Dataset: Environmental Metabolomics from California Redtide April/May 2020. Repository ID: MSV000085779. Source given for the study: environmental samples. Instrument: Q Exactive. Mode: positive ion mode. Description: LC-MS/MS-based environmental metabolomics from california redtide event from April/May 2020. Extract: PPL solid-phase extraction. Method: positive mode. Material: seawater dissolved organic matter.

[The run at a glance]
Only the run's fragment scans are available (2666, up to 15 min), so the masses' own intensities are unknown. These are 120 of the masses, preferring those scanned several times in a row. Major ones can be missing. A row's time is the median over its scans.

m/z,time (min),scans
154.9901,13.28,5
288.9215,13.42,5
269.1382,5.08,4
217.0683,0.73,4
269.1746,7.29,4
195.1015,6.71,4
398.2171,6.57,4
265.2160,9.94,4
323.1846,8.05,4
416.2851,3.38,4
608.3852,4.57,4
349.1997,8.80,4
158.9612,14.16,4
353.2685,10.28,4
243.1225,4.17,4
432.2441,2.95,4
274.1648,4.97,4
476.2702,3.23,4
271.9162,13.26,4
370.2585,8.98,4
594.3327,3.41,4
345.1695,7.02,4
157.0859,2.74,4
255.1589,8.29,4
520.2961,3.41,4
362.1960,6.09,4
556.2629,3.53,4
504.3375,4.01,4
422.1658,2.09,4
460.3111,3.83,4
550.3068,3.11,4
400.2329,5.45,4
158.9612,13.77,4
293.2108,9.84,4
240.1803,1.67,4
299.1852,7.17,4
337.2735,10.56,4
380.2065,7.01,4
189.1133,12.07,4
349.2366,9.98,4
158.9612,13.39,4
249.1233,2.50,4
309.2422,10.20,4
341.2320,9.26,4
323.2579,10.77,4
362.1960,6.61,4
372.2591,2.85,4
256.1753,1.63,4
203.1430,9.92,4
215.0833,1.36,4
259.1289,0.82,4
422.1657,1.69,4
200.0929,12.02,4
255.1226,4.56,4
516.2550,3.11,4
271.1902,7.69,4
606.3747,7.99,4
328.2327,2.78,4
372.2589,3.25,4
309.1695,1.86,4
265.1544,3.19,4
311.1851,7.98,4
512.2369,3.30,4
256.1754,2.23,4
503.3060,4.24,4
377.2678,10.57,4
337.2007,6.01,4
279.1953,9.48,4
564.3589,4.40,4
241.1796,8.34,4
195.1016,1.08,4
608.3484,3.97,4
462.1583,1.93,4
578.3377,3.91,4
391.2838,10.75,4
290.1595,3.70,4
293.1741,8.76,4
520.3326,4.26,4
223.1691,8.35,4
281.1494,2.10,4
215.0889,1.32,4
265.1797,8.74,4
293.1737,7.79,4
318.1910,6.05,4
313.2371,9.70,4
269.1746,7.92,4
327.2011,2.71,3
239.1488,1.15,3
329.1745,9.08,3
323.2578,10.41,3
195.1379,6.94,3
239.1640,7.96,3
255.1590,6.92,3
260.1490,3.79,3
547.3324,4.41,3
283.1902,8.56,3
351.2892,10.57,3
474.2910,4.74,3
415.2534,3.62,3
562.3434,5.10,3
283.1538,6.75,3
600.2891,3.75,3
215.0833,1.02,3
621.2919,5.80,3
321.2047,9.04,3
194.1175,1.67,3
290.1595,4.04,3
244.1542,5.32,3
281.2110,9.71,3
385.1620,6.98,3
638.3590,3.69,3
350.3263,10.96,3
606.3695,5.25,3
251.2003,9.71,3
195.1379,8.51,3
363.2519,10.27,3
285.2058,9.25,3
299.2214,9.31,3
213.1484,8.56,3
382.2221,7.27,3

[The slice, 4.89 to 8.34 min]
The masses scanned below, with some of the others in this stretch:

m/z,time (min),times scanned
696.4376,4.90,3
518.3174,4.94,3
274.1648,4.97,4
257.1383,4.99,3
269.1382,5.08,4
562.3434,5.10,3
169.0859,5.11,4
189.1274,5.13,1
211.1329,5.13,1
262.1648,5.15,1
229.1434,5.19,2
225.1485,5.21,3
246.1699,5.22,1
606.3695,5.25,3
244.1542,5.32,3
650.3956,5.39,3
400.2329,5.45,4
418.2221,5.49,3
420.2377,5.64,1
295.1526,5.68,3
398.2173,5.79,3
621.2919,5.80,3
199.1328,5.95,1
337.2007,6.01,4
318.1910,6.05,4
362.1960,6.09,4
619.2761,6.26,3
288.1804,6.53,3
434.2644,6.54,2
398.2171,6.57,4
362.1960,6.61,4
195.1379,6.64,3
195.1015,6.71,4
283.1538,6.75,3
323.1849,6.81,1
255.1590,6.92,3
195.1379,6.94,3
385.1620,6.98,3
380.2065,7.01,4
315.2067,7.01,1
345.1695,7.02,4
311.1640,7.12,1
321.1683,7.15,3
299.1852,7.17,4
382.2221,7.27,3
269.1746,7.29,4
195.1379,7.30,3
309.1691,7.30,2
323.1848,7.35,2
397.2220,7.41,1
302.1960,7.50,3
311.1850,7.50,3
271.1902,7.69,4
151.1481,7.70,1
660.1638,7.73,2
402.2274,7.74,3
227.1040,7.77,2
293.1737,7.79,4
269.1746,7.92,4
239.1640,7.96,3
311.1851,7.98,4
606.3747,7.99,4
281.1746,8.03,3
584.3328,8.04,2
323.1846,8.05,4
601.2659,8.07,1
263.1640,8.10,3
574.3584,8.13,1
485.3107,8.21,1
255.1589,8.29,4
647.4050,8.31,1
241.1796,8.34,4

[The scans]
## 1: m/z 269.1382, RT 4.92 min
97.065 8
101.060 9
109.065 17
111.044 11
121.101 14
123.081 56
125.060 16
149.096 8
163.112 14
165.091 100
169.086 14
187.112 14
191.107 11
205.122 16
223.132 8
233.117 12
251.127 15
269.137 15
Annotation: Ion formula C14H21O5+; adduct and structure open. Confidence 0.99.
Peak formulas, by exact mass:
- 269.137 C14H21O5+ (precursor)
- 233.117 C14H17O3+ loss of 2 H2O
- 223.132 C13H19O3+ loss of CH2O2
- 205.122 C13H17O2+ loss of CH2O2 + H2O
- 191.107 C12H15O2+ loss of C2H6O3
- 187.112 C13H15O+
- 169.086 C9H13O3+
- 165.091 C10H13O2+
- 163.112 C11H15O+
- 125.060 C7H9O2+
- 111.044 C6H7O2+
- 109.065 C7H9O+
- 101.060 C5H9O2+
- 97.065 C6H9O+

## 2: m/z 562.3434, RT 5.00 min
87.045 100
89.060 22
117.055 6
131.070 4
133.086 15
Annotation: Ion C24H52NO13+, likely [M+NH4]+ of C24H48O13; structure open. Confidence 1.00. Class: Organooxygen compounds.
Candidates for C24H48O13 [M+NH4]+, with the chance of each:
- CC(=O)OCCOCCOCCOCCOCCOCCOCCOCCOCCOCCOCCO (in silico) 0.22
- other 0.78
Peak formulas, by exact mass:
- 131.070 C6H11O3+
- 117.055 C5H9O3+
- 89.060 C4H9O2+
- 87.045 C4H7O2+

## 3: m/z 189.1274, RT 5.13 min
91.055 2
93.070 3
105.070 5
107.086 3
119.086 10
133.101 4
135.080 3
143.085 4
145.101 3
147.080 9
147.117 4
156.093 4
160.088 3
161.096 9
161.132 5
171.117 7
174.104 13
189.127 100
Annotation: Ion formula C13H17O+; adduct and structure open. Confidence 1.00.
Peak formulas, by exact mass:
- 189.127 C13H17O+ (precursor)
- 174.104 C12H14O+•
- 171.117 C13H15+ loss of H2O
- 161.132 C12H17+ loss of CO
- 161.096 C11H13O+ loss of C2H4
- 160.088 C11H12O+•
- 156.093 C12H12+•
- 147.117 C11H15+ loss of C2H2O
- 147.080 C10H11O+ loss of C3H6
- 143.085 C11H11+ loss of C2H6O
- 119.086 C9H11+ loss of C4H6O
- 107.086 C8H11+ loss of C5H6O
- 105.070 C8H9+ loss of C5H8O
- 93.070 C7H9+ loss of C6H8O
- 91.055 C7H7+ loss of C6H10O

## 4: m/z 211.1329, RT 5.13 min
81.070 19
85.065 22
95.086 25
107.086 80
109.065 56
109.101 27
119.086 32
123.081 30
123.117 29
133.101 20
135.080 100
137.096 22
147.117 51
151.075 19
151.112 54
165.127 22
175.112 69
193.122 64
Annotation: Ion formula C12H19O3+; adduct and structure open. Confidence 1.00.
Peak formulas, by exact mass:
- 193.122 C12H17O2+ loss of H2O
- 175.112 C12H15O+ loss of 2 H2O
- 165.127 C11H17O+ loss of CH2O2
- 151.112 C10H15O+ loss of C2H4O2
- 151.075 C9H11O2+ loss of C3H8O
- 147.117 C11H15+ loss of CH2O2 + H2O
- 123.117 C9H15+ loss of C3H4O3
- 119.086 C9H11+ loss of C3H8O3
- 109.101 C8H13+
- 109.065 C7H9O+
- 107.086 C8H11+
- 95.086 C7H11+
- 85.065 C5H9O+
- 81.070 C6H9+

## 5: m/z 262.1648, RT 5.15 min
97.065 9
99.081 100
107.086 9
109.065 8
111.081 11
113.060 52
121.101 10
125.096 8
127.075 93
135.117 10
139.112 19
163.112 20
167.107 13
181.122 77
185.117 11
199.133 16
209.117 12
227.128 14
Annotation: Ion C12H24NO5+, likely [M+NH4]+ of C12H20O5; structure open. Confidence 0.93.
Peak formulas, by exact mass:
- 227.128 C12H19O4+ loss of H2O + NH3
- 209.117 C12H17O3+ loss of 2 H2O + NH3
- 199.133 C11H19O3+ loss of CH5NO2
- 185.117 C10H17O3+ loss of C2H7NO2
- 181.122 C11H17O2+
- 167.107 C10H15O2+
- 163.112 C11H15O+
- 139.112 C9H15O+
- 127.075 C7H11O2+
- 125.096 C8H13O+
- 113.060 C6H9O2+
- 111.081 C7H11O+
- 109.065 C7H9O+
- 107.086 C8H11+
- 99.081 C6H11O+
- 97.065 C6H9O+

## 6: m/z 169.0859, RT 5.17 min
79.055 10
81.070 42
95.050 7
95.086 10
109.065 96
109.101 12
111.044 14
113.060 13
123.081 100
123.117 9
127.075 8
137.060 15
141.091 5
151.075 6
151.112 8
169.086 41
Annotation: Ion formula C9H13O3+; adduct and structure open. Confidence 1.00.
Peak formulas, by exact mass:
- 169.086 C9H13O3+ (precursor)
- 151.075 C9H11O2+ loss of H2O
- 141.091 C8H13O2+ loss of CO
- 137.060 C8H9O2+ loss of CH4O
- 127.075 C7H11O2+ loss of C2H2O
- 113.060 C6H9O2+ loss of C3H4O
- 111.044 C6H7O2+ loss of C3H6O
- 109.065 C7H9O+ loss of C2H4O2
- 95.086 C7H11+ loss of C2H2O3
- 95.050 C6H7O+ loss of C3H6O2
- 81.070 C6H9+ loss of C3H4O3
- 79.055 C6H7+ loss of C3H6O3

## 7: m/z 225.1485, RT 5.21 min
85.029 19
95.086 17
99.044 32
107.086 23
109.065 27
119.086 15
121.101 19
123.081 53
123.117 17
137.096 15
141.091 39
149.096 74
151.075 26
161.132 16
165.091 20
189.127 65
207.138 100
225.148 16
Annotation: Ion C13H21O3+, likely [M+H]+ of C13H20O3; structure open. Confidence 0.88.
Peak formulas, by exact mass:
- 225.148 C13H21O3+ (precursor)
- 207.138 C13H19O2+ loss of H2O
- 189.127 C13H17O+ loss of 2 H2O
- 165.091 C10H13O2+ loss of C3H8O
- 161.132 C12H17+ loss of CH2O2 + H2O
- 151.075 C9H11O2+ loss of C4H10O
- 141.091 C8H13O2+ loss of C5H8O
- 123.117 C9H15+
- 119.086 C9H11+
- 109.065 C7H9O+
- 107.086 C8H11+
- 99.044 C5H7O2+
- 95.086 C7H11+
- 85.029 C4H5O2+

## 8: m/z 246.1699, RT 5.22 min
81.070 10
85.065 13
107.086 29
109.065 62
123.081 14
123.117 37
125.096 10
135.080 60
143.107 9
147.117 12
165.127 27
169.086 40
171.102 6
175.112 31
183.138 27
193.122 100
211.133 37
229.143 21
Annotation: Ion C12H24NO4+, likely [M+NH4]+ of C12H20O4; structure open. Confidence 0.99.
Candidates for C12H20O4 [M+NH4]+, with the chance of each:
- 4-hydroxy-3,5-dimethyl-6-[(2S)-4-oxopentan-2-yl]oxan-2-one, CC(=O)CC(C)C1OC(=O)C(C)C(O)C1C 0.16
- other 0.84
Peak formulas, by exact mass:
- 229.143 C12H21O4+ loss of NH3
- 211.133 C12H19O3+ loss of H2O + NH3
- 193.122 C12H17O2+ loss of 2 H2O + NH3
- 183.138 C11H19O2+ loss of CH5NO2
- 175.112 C12H15O+
- 171.102 C9H15O3+ loss of C3H9NO
- 169.086 C9H13O3+
- 165.127 C11H17O+
- 147.117 C11H15+
- 143.107 C8H15O2+
- 125.096 C8H13O+
- 123.117 C9H15+
- 109.065 C7H9O+
- 107.086 C8H11+
- 85.065 C5H9O+
- 81.070 C6H9+

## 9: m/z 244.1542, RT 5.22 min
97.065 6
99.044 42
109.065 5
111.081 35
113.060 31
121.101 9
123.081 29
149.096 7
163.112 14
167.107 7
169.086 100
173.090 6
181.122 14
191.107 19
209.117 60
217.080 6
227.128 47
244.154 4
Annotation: Ion C12H22NO4+, likely [M+NH4]+ of C12H18O4; structure open. Confidence 0.97.
Peak formulas, by exact mass:
- 244.154 C12H22NO4+ (precursor)
- 227.128 C12H19O4+ loss of NH3
- 209.117 C12H17O3+ loss of H2O + NH3
- 191.107 C12H15O2+ loss of 2 H2O + NH3
- 181.122 C11H17O2+ loss of CH5NO2
- 169.086 C9H13O3+ loss of C3H9NO
- 167.107 C10H15O2+ loss of C2H7NO2
- 163.112 C11H15O+
- 113.060 C6H9O2+
- 111.081 C7H11O+
- 109.065 C7H9O+
- 99.044 C5H7O2+
- 97.065 C6H9O+

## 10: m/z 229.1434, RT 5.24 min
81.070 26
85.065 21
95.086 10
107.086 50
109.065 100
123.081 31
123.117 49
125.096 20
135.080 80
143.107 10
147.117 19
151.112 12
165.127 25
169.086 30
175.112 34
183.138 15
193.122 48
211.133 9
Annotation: Elutes with scan 8, and together they fit one molecule, C12H20O4, as [M+NH4]+ there and [M+H]+ here. So this ion is probably C12H21O4+.
Peak formulas, by exact mass:
- 211.133 C12H19O3+ loss of H2O
- 193.122 C12H17O2+ loss of 2 H2O
- 183.138 C11H19O2+ loss of CH2O2
- 175.112 C12H15O+ loss of 3 H2O
- 169.086 C9H13O3+ loss of C3H8O
- 165.127 C11H17O+ loss of CH2O2 + H2O
- 151.112 C10H15O+ loss of C2H6O3
- 147.117 C11H15+
- 143.107 C8H15O2+ loss of C4H6O2
- 125.096 C8H13O+
- 123.117 C9H15+
- 109.065 C7H9O+
- 107.086 C8H11+
- 95.086 C7H11+
- 85.065 C5H9O+
- 81.070 C6H9+

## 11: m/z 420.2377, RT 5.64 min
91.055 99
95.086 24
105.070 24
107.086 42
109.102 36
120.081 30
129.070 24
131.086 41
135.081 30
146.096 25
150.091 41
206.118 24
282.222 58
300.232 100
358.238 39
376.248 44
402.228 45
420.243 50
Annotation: Ion C23H34NO6+, likely [M+H]+ of C23H33NO6; structure open. Confidence 0.88.
Peak formulas, by exact mass:
- 420.243 C23H34NO6+ (precursor)
- 402.228 C23H32NO5+ loss of H2O
- 376.248 C22H34NO4+ loss of CO2
- 358.238 C22H32NO3+ loss of CH2O3
- 300.232 C20H30NO+
- 282.222 C20H28N+
- 206.118 C12H16NO2+
- 150.091 C9H12NO+
- 146.096 C10H12N+
- 131.086 C10H11+
- 129.070 C10H9+
- 120.081 C8H10N+
- 109.102 C8H13+
- 107.086 C8H11+
- 105.070 C8H9+
- 95.086 C7H11+
- 91.055 C7H7+

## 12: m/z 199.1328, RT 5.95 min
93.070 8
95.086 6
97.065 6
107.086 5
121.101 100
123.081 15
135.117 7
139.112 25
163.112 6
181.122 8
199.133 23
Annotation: Ion C11H19O3+, likely [M+H]+ of C11H18O3; structure open. Confidence 0.88.
Peak formulas, by exact mass:
- 199.133 C11H19O3+ (precursor)
- 181.122 C11H17O2+ loss of H2O
- 163.112 C11H15O+ loss of 2 H2O
- 139.112 C9H15O+ loss of C2H4O2
- 107.086 C8H11+ loss of C3H8O3
- 97.065 C6H9O+
- 95.086 C7H11+
- 93.070 C7H9+

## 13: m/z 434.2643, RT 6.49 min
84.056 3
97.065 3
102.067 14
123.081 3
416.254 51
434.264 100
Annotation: Ion C23H36N3O5+, likely [M+H]+ of C23H35N3O5; structure open. Confidence 0.70.
Peak formulas, by exact mass:
- 434.264 C23H36N3O5+ (precursor)
- 416.254 C23H34N3O4+ loss of H2O
- 102.067 C3H8N3O+
- 97.065 C6H9O+
- 84.056 C3H6N3+

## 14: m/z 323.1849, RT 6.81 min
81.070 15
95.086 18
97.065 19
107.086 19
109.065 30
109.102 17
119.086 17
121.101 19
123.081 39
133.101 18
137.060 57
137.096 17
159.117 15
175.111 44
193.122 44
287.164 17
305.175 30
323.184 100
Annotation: Ion formula C18H27O5+; adduct and structure open. Confidence 0.98.
Peak formulas, by exact mass:
- 323.184 C18H27O5+ (precursor)
- 305.175 C18H25O4+ loss of H2O
- 287.164 C18H23O3+ loss of 2 H2O
- 193.122 C12H17O2+
- 175.111 C12H15O+
- 159.117 C12H15+
- 137.060 C8H9O2+
- 119.086 C9H11+
- 109.102 C8H13+
- 109.065 C7H9O+
- 107.086 C8H11+
- 97.065 C6H9O+
- 95.086 C7H11+
- 81.070 C6H9+

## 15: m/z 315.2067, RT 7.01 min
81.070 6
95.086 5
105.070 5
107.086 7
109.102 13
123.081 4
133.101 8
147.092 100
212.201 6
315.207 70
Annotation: Ion formula C19H27N2O2+; adduct and structure open. Confidence 0.96.
Peak formulas, by exact mass:
- 315.207 C19H27N2O2+ (precursor)
- 147.092 C9H11N2+
- 109.102 C8H13+
- 107.086 C8H11+
- 105.070 C8H9+
- 95.086 C7H11+
- 81.070 C6H9+

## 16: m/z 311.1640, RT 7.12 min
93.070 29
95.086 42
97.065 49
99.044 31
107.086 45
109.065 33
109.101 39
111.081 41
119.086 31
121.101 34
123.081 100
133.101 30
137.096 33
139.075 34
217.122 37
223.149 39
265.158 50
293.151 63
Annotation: Ion formula C20H23O3+; adduct and structure open. Confidence 0.99.
Peak formulas, by exact mass:
- 265.158 C19H21O+ loss of CH2O2
- 223.149 C17H19+ loss of C3H4O3
- 217.122 C14H17O2+ loss of C6H6O
- 139.075 C8H11O2+
- 119.086 C9H11+
- 111.081 C7H11O+
- 109.101 C8H13+
- 109.065 C7H9O+
- 107.086 C8H11+
- 99.044 C5H7O2+
- 97.065 C6H9O+
- 95.086 C7H11+
- 93.070 C7H9+

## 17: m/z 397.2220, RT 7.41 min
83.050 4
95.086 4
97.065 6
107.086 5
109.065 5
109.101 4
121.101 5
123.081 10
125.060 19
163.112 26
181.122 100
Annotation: Best ion formula, uncertain: C21H33O7+. Confidence 0.77.
Peak formulas, by exact mass:
- 181.122 C11H17O2+
- 163.112 C11H15O+
- 125.060 C7H9O2+
- 109.101 C8H13+
- 109.065 C7H9O+
- 107.086 C8H11+
- 97.065 C6H9O+
- 95.086 C7H11+
- 83.050 C5H7O+

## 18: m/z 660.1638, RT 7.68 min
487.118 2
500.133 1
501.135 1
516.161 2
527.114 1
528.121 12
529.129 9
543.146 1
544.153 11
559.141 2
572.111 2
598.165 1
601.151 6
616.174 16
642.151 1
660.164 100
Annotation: Formula only (level 4): C34H22FN7O7, [M+H]+.
Peak formulas, by exact mass:
- 660.164 C34H23FN7O7+ (precursor)
- 616.174 C33H23FN7O5+ loss of CO2
- 601.151 C32H20FN7O5+•
- 598.165 C33H21FN7O4+ loss of CH2O3

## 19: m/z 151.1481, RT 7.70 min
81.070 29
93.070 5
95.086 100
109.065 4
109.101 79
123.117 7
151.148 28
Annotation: Ion formula C11H19+; adduct and structure open. Confidence 1.00.
Peak formulas, by exact mass:
- 151.148 C11H19+ (precursor)
- 123.117 C9H15+ loss of C2H4
- 109.101 C8H13+ loss of C3H6
- 95.086 C7H11+ loss of C4H8
- 93.070 C7H9+ loss of C4H10
- 81.070 C6H9+ loss of C5H10

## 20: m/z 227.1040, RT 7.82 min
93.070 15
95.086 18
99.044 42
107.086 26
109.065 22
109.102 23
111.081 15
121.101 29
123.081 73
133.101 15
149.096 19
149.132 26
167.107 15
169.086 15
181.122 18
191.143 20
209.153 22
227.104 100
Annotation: Ion formula C13H16NaO2+; adduct and structure open. This ion alone may not settle the call. Confidence 0.98.
Peak formulas, by exact mass:
- 227.104 C13H16NaO2+ (precursor)
- 167.107 C10H15O2+ loss of C3HNa
- 111.081 C7H11O+
- 109.102 C8H13+
- 109.065 C7H9O+
- 107.086 C8H11+
- 99.044 C5H7O2+
- 95.086 C7H11+
- 93.070 C7H9+

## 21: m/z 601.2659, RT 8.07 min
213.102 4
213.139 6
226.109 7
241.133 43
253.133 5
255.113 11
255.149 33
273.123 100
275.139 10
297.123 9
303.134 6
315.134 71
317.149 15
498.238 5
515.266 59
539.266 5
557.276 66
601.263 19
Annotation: Ion C33H37N4O7+, likely [M+H]+ of C33H36N4O7; structure open. Confidence 0.98. Class: Tetrapyrroles and derivatives.
Peak formulas, by exact mass:
- 601.263 C33H37N4O7+ (precursor)
- 557.276 C32H37N4O5+ loss of CO2
- 539.266 C32H35N4O4+ loss of CH2O3
- 515.266 C30H35N4O4+ loss of C3H2O3
- 317.149 C17H21N2O4+
- 315.134 C17H19N2O4+
- 303.134 C16H19N2O4+
- 297.123 C17H17N2O3+
- 273.123 C15H17N2O3+
- 255.149 C16H19N2O+
- 255.113 C15H15N2O2+
- 253.133 C16H17N2O+
- 241.133 C15H17N2O+
- 213.139 C14H17N2+
- 213.102 C13H13N2O+

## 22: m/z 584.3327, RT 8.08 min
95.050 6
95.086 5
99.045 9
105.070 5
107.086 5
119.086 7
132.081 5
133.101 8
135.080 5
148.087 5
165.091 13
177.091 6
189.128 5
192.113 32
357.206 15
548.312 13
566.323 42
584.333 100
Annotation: Ion formula C32H46N3O7+; adduct and structure open. Confidence 0.93.
Candidates for C32H45N3O7 [M+H]+, with the chance of each:
- CCNC(CCC1=CCNC(N)=C1)COc1cc(C2CC(O)CC(CCc3ccc(O)c(OC)c3)O2)cc(OC)c1O 0.10
- other 0.90
Peak formulas, by exact mass:
- 584.333 C32H46N3O7+ (precursor)
- 566.323 C32H44N3O6+ loss of H2O
- 548.312 C32H42N3O5+ loss of 2 H2O
- 357.206 C22H29O4+
- 192.113 C10H14N3O+
- 189.128 C13H17O+
- 177.091 C11H13O2+
- 165.091 C10H13O2+
- 148.087 C8H10N3+
- 132.081 C9H10N+
- 119.086 C9H11+
- 107.086 C8H11+
- 105.070 C8H9+
- 99.045 C5H7O2+
- 95.086 C7H11+
- 95.050 C6H7O+

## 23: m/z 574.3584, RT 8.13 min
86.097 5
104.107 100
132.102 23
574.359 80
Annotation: Best formula C29H51NO10 as [M+H]+; not identified further.
Peak formulas, by exact mass:
- 574.359 C29H52NO10+ (precursor)
- 132.102 C6H14NO2+
- 104.107 C5H14NO+
- 86.097 C5H12N+

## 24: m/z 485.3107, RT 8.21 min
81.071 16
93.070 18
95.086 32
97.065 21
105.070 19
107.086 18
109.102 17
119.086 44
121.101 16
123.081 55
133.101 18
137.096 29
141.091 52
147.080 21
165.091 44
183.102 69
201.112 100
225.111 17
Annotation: Ion C26H45O8+, likely [M+H]+ of C26H44O8; structure open. Confidence 0.94.
Peak formulas, by exact mass:
- 201.112 C10H17O4+
- 183.102 C10H15O3+
- 165.091 C10H13O2+
- 147.080 C10H11O+
- 141.091 C8H13O2+
- 119.086 C9H11+
- 109.102 C8H13+
- 107.086 C8H11+
- 105.070 C8H9+
- 97.065 C6H9O+
- 95.086 C7H11+
- 93.070 C7H9+
- 81.071 C6H9+

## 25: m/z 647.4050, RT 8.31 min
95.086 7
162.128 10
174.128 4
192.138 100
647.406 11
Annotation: Ion C32H52FN8O5+; neutral C32H51FN8O5, RDBE 11; structure open.
Peak formulas, by exact mass:
- 647.406 C32H52FN8O5+ (precursor)
- 174.128 C12H16N+
- 162.128 C11H16N+
- 95.086 C7H11+

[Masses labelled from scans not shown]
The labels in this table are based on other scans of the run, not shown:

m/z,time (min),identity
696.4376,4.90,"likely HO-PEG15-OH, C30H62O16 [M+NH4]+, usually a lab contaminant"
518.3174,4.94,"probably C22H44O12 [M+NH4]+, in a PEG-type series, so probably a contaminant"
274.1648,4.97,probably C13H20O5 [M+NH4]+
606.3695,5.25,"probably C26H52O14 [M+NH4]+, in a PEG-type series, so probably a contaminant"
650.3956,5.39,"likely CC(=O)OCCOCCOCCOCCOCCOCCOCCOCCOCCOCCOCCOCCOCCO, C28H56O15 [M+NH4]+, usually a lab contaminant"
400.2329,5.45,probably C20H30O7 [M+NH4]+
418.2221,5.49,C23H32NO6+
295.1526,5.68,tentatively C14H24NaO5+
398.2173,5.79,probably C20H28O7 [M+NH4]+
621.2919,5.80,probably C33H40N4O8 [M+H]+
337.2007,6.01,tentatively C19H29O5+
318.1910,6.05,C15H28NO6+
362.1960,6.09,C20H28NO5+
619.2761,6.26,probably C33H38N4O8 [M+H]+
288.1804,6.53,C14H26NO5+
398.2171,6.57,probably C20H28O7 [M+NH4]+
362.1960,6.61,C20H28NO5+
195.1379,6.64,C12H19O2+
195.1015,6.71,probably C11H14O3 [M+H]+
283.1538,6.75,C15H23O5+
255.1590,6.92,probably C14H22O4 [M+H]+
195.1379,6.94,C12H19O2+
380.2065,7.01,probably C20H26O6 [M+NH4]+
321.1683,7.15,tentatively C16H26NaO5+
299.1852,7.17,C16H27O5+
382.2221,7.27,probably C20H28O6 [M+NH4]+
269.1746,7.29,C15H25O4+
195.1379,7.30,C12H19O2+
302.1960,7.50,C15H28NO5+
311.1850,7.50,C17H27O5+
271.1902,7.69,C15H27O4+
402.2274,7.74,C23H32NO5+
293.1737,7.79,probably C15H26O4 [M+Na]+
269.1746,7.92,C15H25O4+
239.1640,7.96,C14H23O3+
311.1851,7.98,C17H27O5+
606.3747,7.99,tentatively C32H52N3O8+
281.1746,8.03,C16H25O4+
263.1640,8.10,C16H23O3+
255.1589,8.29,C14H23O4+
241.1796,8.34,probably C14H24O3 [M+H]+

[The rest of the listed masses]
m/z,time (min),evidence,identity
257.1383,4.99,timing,probably [M+H]+ of the molecule that gives 274.1648 (C13H20O5)
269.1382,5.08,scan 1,C14H21O5+
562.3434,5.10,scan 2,"probably C24H48O13 [M+NH4]+, in a PEG-type series, so probably a contaminant"
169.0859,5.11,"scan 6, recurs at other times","C9H13O3+ (perhaps background, or a peak's tail)"
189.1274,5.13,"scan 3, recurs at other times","C13H17O+ (perhaps background, or a peak's tail)"
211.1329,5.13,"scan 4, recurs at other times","C12H19O3+ (perhaps background, or a peak's tail)"
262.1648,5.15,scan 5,probably C12H20O5 [M+NH4]+
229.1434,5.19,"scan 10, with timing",probably [M+H]+ of the molecule that gives 246.1699 (C12H20O4)
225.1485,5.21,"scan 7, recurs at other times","probably C13H20O3 [M+H]+ (perhaps background, or a peak's tail)"
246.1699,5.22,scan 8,probably C12H20O4 [M+NH4]+
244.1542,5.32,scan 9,probably C12H18O4 [M+NH4]+
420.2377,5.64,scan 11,probably C23H33NO6 [M+H]+
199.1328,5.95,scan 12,probably C11H18O3 [M+H]+
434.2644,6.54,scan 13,probably C23H35N3O5 [M+H]+
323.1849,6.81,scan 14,C18H27O5+
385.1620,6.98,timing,probably [M+Na]+ of the molecule that gives 380.2065 (C20H26O6)
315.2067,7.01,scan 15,C19H27N2O2+
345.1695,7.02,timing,probably [M+H-H2O]+ of the molecule that gives 380.2065 (C20H26O6)
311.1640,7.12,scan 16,C20H23O3+
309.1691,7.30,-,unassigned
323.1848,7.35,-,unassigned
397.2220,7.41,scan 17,tentatively C21H33O7+
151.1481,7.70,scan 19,C11H19+
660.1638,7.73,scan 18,probably C34H22FN7O7 [M+H]+
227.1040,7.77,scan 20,probably C13H16NaO2+
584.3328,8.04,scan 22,C32H46N3O7+
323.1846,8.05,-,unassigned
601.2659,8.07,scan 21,probably C33H36N4O7 [M+H]+
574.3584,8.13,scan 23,probably C29H51NO10 [M+H]+
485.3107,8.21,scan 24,probably C26H44O8 [M+H]+
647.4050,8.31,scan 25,C32H52FN8O5+

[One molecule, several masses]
- At 4.97 min, 2 masses probably come from one molecule, C13H20O5: 274.1648 [M+NH4]+ and 257.1383 [M+H]+.
- At 5.22 min, 2 masses probably come from one molecule, C12H20O4: 246.1699 [M+NH4]+ and 229.1434 [M+H]+.
- At 7.01 min, 3 masses probably come from one molecule, C20H26O6: 380.2065 [M+NH4]+, 385.1620 [M+Na]+ and 345.1695 [M+H-H2O]+.